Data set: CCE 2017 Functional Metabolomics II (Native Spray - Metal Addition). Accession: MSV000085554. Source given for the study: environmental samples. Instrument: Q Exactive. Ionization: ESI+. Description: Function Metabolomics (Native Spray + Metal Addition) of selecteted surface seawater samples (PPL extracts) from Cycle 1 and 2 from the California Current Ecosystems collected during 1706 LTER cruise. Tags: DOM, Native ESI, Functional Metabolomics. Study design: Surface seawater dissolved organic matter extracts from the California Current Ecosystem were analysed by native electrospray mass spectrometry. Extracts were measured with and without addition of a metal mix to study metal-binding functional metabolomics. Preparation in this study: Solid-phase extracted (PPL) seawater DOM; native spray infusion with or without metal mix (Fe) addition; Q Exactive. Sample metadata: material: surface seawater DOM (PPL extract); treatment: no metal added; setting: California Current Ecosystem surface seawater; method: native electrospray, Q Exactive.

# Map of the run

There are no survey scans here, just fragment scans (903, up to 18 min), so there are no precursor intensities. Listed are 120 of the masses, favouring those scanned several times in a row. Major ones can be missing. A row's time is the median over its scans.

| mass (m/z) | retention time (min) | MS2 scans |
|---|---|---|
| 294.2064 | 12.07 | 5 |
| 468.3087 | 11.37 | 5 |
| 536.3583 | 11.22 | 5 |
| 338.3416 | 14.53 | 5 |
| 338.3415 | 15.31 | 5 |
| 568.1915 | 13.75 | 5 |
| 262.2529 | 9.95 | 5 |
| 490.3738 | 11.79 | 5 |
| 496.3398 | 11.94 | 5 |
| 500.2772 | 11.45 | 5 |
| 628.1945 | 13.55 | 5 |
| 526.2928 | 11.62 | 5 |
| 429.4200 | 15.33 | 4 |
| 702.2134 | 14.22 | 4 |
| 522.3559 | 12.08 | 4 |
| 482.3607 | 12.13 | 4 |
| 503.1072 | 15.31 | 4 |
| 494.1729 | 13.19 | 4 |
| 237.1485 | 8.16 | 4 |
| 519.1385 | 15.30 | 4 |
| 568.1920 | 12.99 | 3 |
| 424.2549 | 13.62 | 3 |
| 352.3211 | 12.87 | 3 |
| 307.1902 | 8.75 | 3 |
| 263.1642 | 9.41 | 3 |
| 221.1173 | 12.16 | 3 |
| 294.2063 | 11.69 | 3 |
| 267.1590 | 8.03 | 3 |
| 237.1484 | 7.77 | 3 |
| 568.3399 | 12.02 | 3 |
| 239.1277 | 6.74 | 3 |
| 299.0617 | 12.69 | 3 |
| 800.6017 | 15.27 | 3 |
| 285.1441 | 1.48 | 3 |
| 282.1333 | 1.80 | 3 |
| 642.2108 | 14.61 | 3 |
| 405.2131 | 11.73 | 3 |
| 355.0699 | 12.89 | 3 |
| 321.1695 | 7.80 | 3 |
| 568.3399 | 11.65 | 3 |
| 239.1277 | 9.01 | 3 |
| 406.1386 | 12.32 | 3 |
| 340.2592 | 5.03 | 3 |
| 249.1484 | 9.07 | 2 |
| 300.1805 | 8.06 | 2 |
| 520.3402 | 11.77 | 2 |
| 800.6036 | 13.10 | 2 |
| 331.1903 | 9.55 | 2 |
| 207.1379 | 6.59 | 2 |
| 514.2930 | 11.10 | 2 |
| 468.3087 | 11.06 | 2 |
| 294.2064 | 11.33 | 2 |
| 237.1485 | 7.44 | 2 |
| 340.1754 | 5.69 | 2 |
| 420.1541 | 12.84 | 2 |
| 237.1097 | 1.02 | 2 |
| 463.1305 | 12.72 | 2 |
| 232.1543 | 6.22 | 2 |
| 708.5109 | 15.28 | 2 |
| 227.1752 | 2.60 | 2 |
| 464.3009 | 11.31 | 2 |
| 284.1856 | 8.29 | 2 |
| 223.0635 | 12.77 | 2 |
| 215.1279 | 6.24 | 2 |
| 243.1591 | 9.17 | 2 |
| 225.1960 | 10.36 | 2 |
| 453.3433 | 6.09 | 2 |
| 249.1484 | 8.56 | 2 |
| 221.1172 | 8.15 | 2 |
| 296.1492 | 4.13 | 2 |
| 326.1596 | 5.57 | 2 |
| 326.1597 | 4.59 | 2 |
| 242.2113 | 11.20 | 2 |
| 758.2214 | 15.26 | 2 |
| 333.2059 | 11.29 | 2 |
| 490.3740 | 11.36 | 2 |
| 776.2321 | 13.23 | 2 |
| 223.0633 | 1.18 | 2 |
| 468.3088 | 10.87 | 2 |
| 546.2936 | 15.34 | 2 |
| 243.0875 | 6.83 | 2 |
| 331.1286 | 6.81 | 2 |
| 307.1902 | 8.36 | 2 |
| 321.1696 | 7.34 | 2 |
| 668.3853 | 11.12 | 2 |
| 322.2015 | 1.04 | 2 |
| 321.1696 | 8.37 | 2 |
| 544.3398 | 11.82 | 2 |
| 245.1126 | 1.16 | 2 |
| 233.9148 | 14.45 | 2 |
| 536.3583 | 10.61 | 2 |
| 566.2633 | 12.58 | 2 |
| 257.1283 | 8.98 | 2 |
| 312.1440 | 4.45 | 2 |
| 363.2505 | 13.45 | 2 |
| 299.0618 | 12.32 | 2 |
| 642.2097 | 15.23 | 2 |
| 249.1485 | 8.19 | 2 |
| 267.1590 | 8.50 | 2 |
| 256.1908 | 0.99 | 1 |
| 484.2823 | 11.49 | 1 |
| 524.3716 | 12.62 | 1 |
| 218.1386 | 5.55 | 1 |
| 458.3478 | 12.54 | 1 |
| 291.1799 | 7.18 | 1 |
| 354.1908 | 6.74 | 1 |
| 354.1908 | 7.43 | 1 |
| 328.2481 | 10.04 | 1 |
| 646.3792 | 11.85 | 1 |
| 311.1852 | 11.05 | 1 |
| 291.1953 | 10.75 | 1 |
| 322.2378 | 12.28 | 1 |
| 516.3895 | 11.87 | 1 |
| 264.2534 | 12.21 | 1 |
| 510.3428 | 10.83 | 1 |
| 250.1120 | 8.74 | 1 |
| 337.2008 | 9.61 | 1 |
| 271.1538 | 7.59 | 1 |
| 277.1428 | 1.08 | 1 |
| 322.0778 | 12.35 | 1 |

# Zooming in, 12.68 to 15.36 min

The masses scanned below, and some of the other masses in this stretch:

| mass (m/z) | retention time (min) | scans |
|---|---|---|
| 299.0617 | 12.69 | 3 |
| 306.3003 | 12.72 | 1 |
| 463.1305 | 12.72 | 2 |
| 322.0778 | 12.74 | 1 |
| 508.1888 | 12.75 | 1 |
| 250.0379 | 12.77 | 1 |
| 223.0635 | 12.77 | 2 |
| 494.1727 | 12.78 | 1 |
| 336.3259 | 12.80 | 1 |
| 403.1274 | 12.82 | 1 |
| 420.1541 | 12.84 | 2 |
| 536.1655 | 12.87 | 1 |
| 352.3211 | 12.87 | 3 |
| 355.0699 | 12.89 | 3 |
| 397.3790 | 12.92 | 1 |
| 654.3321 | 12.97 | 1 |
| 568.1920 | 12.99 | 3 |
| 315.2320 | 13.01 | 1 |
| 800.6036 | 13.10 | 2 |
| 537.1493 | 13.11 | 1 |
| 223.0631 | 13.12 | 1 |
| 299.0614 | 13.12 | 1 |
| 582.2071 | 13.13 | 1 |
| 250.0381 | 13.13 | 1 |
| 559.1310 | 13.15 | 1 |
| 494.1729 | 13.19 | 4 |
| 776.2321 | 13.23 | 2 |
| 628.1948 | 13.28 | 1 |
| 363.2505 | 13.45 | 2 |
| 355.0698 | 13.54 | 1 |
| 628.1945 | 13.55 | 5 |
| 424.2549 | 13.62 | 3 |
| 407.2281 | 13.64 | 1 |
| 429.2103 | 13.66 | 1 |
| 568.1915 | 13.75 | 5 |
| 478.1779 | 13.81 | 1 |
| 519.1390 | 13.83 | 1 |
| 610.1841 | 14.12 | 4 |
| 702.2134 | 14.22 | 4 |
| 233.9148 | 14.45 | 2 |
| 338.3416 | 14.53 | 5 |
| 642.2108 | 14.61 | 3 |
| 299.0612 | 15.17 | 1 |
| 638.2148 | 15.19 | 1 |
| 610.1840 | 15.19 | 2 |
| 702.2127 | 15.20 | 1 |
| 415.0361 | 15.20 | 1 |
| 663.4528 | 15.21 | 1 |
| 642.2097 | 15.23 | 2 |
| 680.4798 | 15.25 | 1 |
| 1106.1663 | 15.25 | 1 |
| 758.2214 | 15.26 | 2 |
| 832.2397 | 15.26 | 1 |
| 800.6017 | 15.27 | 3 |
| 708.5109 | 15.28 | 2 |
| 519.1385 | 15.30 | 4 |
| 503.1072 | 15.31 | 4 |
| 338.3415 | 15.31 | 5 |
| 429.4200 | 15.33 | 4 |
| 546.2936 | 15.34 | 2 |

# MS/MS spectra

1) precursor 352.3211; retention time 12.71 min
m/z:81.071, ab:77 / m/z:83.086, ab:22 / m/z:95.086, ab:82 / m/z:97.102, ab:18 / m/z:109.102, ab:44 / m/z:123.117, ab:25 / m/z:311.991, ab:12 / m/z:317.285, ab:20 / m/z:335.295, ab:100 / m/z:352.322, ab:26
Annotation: Tentatively the lipid FA 22:3 (C22H38O2, [M+NH4]+).
Peaks: 81.071 C6H9+; 83.086 C6H11+; 95.086 C7H11+; 97.102 C7H13+; 109.102 C8H13+; 123.117 C9H15+; 317.285 C22H37O+ (H2O + NH3 lost); 335.295 C22H39O2+ (NH3 lost); 352.322 C22H42NO2+ (precursor)

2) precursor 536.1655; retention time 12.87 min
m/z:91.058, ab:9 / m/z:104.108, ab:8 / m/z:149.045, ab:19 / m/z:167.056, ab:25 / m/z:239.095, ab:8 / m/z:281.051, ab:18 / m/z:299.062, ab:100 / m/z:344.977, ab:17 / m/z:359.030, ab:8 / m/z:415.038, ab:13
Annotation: Fragments with one fitting formula: 149.045 C5H9O5+, 104.108 C5H14NO+.

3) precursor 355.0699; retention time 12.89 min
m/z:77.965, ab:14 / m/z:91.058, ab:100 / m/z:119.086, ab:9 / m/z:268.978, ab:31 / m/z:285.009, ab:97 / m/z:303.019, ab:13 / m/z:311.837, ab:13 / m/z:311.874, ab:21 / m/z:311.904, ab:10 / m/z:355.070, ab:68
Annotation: Fragments with one fitting formula: 119.086 C9H11+.

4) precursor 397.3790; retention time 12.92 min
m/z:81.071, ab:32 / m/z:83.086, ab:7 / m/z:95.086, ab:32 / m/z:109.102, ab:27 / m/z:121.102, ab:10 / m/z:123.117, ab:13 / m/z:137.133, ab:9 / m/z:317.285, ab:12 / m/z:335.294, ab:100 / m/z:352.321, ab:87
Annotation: Fragments with one fitting formula: 137.133 C10H17+, 123.117 C9H15+, 109.102 C8H13+, 95.086 C7H11+, 83.086 C6H11+, 81.071 C6H9+.

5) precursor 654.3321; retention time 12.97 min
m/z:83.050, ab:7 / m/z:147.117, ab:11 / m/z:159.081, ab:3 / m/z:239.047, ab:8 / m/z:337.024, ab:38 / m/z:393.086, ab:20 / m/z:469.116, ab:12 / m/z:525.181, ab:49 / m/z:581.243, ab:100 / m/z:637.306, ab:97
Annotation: Tentatively CC(C)(C)c1ccc(OP2(=O)OCC3(CO2)COP(=O)(Oc2ccc(C(C)(C)C)cc2C(C)(C)C)OC3)c(C(C)(C)C)c1 (C33H50O8P2, [M+NH4]+). Likely class: Organic phosphoric acids and derivatives.
Peaks: 83.050 C5H7O+; 147.117 C11H15+; 239.047 C11H12O4P+; 337.024 C11H15O8P2+; 525.181 C25H35O8P2+ (C8H19N lost); 581.243 C29H43O8P2+ (C4H11N lost); 637.306 C33H51O8P2+ (NH3 lost)
Candidates for C33H50O8P2 [M+NH4]+, with the chance of each: CC(C)(C)c1ccc(OP2(=O)OCC3(CO2)COP(=O)(Oc2ccc(C(C)(C)C)cc2C(C)(C)C)OC3)c(C(C)(C)C)c1 0.66; other 0.34

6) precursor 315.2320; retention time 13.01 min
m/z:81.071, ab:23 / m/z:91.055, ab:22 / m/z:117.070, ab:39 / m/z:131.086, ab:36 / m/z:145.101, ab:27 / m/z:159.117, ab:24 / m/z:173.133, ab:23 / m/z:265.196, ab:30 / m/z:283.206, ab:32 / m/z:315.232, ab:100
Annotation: Tentatively the lipid FA 20:5;O methyl ester (C21H32O3, [M+H-H2O]+).
Peaks: 81.071 C6H9+; 91.055 C7H7+; 117.070 C9H9+ (C12H22O2 lost); 131.086 C10H11+ (C11H20O2 lost); 145.101 C11H13+ (C10H18O2 lost); 159.117 C12H15+ (C9H16O2 lost); 173.133 C13H17+ (C8H14O2 lost); 265.196 C20H25+; 283.206 C20H27O+ (CH4O lost); 315.232 C21H31O2+ (precursor)

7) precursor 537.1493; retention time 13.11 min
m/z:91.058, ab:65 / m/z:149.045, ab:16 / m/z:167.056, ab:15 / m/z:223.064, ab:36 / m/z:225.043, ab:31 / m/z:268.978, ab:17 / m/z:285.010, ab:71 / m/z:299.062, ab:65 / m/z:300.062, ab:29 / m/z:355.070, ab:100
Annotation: Likely siloxane background ion.

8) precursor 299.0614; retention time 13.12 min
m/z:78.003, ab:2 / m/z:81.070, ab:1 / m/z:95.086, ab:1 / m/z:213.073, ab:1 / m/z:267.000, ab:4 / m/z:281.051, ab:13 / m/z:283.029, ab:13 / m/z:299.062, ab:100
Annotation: Likely metal adduct ion.

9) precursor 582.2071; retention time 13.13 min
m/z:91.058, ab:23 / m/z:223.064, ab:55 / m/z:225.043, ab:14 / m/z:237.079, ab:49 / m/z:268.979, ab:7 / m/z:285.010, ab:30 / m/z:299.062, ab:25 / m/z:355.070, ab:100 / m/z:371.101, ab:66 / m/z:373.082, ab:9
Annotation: Likely siloxane background ion.

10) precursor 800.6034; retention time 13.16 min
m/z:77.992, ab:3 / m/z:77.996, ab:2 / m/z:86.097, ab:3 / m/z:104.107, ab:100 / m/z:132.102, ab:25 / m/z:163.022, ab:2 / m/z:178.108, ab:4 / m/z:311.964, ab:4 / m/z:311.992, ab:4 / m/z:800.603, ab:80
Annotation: Best ion formula, uncertain: C48H82NO8+.
Peaks: 104.107 C5H14NO+; 132.102 C6H14NO2+; 800.603 C48H82NO8+ (precursor)

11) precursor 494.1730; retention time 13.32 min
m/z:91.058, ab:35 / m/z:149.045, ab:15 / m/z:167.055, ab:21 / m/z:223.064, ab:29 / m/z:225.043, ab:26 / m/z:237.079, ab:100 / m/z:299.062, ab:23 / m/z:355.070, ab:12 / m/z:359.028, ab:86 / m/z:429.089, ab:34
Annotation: Likely siloxane background ion.

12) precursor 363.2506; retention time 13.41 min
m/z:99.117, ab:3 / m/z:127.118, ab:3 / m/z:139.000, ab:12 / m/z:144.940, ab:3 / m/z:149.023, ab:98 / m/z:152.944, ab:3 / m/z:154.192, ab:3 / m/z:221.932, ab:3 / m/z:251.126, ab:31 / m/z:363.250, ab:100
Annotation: Composition C20H36NaO4+; not identified further.

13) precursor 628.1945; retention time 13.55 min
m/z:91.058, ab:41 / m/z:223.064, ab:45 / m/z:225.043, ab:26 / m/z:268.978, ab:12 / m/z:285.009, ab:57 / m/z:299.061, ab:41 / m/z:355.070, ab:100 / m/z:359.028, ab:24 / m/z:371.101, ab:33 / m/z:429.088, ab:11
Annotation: Likely siloxane background ion.

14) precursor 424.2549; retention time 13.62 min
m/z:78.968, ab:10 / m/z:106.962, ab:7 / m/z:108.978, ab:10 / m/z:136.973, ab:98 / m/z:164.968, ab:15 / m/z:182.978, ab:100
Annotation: C20H42NO4S2+; most likely C20H38O4S2 as [M+NH4]+. No structure assigned.
Peaks: 78.968 CH3S2+; 106.962 C2H3OS2+; 108.978 C2H5OS2+; 136.973 C3H5O2S2+; 164.968 C4H5O3S2+; 182.978 C4H7O4S2+
Candidates for C20H38O4S2 [M+NH4]+, with the chance of each: CCCCC(CC)COC(=O)CSSCC(=O)OCC(CC)CCCC 0.21; CC(C)CCCCCOC(=O)CSSCC(=O)OCCCCCC(C)C 0.07; octyl 2-[(2-octoxy-2-oxoethyl)disulfanyl]acetate, CCCCCCCCOC(=O)CSSCC(=O)OCCCCCCCC 0.04; CCCCCC(CC)OC(=O)CSSCC(=O)OC(CC)CCCCC 0.04; other 0.64

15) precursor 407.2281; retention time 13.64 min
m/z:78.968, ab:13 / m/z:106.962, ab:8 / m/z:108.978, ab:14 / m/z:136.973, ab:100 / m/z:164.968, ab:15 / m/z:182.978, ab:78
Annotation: Elutes with scan 14, and together they fit one molecule, C20H38O4S2, as [M+NH4]+ there and [M+H]+ here. The ion is then C20H39O4S2+.
Peaks: 78.968 CH3S2+; 106.962 C2H3OS2+; 108.978 C2H5OS2+; 136.973 C3H5O2S2+; 164.968 C4H5O3S2+; 182.978 C4H7O4S2+
Candidates for C20H38O4S2 [M+H]+, with the chance of each: CCCCC(CC)COC(=O)CSSCC(=O)OCC(CC)CCCC 0.40; CC(C)CCCCCOC(=O)CSSCC(=O)OCCCCCC(C)C 0.06; octyl 2-[(2-octoxy-2-oxoethyl)disulfanyl]acetate, CCCCCCCCOC(=O)CSSCC(=O)OCCCCCCCC 0.04; other 0.50

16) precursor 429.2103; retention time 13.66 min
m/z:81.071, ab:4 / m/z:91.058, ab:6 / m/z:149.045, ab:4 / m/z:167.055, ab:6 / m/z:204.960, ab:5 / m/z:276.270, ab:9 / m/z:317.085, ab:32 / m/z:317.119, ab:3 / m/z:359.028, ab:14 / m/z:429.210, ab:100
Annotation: Comes out with scan 14, and together they fit one molecule, C20H38O4S2, as [M+NH4]+ there and [M+Na]+ here. The ion is then C20H38NaO4S2+.

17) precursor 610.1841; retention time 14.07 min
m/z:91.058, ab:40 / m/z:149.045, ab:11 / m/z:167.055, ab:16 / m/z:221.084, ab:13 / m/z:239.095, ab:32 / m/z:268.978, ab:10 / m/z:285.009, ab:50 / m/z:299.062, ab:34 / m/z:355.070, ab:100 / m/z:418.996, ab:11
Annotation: Likely siloxane background ion.

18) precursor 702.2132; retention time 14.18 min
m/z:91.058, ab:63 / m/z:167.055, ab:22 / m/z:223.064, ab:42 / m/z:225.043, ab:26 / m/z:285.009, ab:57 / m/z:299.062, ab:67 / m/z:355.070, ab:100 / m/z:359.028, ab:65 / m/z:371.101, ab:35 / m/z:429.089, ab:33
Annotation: Likely siloxane background ion.

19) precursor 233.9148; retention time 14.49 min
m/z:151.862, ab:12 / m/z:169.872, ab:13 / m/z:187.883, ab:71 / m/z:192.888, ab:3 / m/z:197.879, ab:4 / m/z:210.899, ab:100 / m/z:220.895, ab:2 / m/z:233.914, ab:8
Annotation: Likely inorganic or metal-containing ion.

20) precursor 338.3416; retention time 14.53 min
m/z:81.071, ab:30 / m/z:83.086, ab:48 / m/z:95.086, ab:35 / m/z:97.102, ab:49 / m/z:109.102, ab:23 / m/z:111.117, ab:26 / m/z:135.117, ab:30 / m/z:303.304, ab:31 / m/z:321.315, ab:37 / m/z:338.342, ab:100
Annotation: C22H44NO+; most likely C22H43NO as [M+H]+. No structure assigned. Likely class: Fatty Acyls.
Peaks: 81.071 C6H9+; 83.086 C6H11+; 95.086 C7H11+; 97.102 C7H13+; 109.102 C8H13+; 111.117 C8H15+; 135.117 C10H15+; 321.315 C22H41O+ (NH3 lost); 338.342 C22H44NO+ (precursor)

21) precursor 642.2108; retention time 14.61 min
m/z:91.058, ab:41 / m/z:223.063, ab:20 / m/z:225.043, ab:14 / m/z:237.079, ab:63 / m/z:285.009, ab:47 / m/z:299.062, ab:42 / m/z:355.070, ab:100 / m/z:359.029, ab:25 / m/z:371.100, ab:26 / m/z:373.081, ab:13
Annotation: Likely siloxane background ion.

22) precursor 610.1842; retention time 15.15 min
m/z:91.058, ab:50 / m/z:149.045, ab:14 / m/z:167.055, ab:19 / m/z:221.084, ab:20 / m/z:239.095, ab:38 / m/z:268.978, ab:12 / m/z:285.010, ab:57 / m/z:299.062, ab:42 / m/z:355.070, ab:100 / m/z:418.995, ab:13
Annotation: Likely siloxane background ion.

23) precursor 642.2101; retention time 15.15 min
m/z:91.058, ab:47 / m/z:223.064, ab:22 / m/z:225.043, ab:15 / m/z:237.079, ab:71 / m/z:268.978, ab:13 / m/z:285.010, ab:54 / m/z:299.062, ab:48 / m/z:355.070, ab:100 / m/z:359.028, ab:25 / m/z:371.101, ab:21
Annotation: Likely siloxane background ion.

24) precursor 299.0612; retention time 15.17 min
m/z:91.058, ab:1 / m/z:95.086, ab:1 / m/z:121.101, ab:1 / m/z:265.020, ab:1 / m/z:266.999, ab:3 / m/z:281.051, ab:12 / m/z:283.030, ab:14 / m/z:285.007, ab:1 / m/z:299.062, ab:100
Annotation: Likely metal adduct ion.

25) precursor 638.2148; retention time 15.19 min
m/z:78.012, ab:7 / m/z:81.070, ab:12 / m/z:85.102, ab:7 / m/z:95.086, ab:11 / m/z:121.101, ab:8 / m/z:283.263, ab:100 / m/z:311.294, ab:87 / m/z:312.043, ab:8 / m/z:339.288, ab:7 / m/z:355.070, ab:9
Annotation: Formula candidates: C30H37N3NaO9S+, score 0.11. Fragments with one fitting formula: 95.086 C7H11+, 85.102 C6H13+, 81.070 C6H9+.

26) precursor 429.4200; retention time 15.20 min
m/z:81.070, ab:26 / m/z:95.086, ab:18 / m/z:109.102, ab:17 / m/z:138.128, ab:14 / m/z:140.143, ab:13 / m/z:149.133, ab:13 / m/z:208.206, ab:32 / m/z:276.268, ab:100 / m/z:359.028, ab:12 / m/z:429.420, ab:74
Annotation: Composition C29H53N2+; not identified further.
Peaks: 81.070 C6H9+; 95.086 C7H11+; 109.102 C8H13+; 138.128 C9H16N+; 140.143 C9H18N+; 149.133 C11H17+; 208.206 C14H26N+; 429.420 C29H53N2+ (precursor)

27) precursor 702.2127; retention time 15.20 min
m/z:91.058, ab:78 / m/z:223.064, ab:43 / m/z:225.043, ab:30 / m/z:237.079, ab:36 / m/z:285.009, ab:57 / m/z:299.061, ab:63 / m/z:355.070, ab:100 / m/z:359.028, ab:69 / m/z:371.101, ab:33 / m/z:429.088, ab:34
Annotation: Likely siloxane background ion.

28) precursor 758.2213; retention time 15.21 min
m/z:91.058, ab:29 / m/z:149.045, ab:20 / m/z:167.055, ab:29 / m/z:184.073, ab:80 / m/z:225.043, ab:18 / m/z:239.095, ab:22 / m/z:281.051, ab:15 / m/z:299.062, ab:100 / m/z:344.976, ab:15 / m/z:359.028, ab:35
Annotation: Fragments with one fitting formula: 149.045 C5H9O5+.

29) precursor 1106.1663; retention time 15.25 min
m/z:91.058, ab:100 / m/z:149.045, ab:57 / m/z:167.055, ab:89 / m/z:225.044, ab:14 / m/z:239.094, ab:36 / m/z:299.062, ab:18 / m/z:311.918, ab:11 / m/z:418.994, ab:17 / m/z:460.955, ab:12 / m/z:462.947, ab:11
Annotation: Likely siloxane background ion.

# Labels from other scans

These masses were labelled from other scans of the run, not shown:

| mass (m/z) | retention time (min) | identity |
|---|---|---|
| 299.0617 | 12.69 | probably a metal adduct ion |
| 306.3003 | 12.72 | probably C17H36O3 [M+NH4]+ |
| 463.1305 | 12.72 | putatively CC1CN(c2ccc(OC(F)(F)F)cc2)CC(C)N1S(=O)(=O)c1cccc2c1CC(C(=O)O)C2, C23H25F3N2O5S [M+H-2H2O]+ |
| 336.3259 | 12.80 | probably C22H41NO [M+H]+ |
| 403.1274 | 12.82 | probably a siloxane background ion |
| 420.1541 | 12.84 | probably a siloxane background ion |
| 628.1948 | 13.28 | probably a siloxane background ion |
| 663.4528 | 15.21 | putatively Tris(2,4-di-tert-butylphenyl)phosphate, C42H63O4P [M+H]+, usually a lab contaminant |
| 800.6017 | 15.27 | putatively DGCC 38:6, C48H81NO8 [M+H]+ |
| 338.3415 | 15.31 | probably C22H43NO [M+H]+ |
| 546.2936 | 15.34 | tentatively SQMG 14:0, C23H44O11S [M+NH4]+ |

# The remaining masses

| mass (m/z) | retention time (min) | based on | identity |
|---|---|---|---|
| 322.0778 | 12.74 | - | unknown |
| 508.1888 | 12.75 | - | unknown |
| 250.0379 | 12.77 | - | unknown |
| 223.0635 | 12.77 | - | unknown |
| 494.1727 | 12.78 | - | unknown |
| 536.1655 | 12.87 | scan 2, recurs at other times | unknown (perhaps background, or a peak's tail) |
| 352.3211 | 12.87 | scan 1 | tentatively FA 22:3, C22H38O2 [M+NH4]+ |
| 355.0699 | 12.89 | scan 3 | unknown |
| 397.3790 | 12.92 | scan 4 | unknown |
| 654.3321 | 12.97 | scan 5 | tentatively CC(C)(C)c1ccc(OP2(=O)OCC3(CO2)COP(=O)(Oc2ccc(C(C)(C)C)cc2C(C)(C)C)OC3)c(C(C)(C)C)c1, C33H50O8P2 [M+NH4]+, usually a lab contaminant |
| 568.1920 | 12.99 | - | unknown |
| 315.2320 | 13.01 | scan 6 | tentatively FA 20:5;O methyl ester, C21H32O3 [M+H-H2O]+ |
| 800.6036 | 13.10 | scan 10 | tentatively C48H82NO8+ |
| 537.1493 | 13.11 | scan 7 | probably a siloxane background ion |
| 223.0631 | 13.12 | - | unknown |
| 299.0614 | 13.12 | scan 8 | probably a metal adduct ion |
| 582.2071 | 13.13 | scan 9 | probably a siloxane background ion |
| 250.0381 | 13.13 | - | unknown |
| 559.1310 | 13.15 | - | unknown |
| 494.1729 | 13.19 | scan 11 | probably a siloxane background ion |
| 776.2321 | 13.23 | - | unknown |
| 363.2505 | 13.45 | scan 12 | probably C20H36NaO4+ |
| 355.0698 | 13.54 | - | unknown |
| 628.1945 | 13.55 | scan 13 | probably a siloxane background ion |
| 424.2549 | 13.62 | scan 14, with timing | probably [M+NH4]+ of the molecule that gives 407.2281 (C20H38O4S2) |
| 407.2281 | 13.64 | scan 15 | probably C20H38O4S2 [M+H]+ |
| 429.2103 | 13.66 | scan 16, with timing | probably [M+Na]+ of the molecule that gives 407.2281 (C20H38O4S2) |
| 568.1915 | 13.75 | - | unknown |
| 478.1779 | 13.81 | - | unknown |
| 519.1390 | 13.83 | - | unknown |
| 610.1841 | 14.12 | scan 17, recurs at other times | probably a siloxane background ion (perhaps background, or a peak's tail) |
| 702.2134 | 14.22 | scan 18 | probably a siloxane background ion |
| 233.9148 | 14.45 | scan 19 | probably an inorganic or metal-containing ion |
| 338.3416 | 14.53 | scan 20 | probably C22H43NO [M+H]+ |
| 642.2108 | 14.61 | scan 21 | probably a siloxane background ion |
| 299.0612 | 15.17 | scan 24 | probably a metal adduct ion |
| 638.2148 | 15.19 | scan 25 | unknown |
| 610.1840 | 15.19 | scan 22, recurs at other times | probably a siloxane background ion (perhaps background, or a peak's tail) |
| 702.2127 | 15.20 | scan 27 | probably a siloxane background ion |
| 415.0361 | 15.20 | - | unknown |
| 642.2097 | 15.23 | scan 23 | probably a siloxane background ion |
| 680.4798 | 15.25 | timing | probably [M+NH4]+ of the molecule that gives 663.4528 (putatively Tris(2,4-di-tert-butylphenyl)phosphate), usually a lab contaminant |
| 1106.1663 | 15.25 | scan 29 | probably a siloxane background ion |
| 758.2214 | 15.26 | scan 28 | unknown |
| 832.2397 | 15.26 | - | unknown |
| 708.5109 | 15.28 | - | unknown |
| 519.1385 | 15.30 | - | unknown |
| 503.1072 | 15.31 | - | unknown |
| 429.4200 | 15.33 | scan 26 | C29H53N2+ |

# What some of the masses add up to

- At 13.64 min, 3 masses probably come from one molecule, C20H38O4S2: 407.2281 [M+H]+, 429.2103 [M+Na]+ and 424.2549 [M+NH4]+.
- At 15.21 min, 2 masses probably come from one molecule, putatively Tris(2,4-di-tert-butylphenyl)phosphate (C42H63O4P), usually a lab contaminant: 663.4528 [M+H]+ and 680.4798 [M+NH4]+.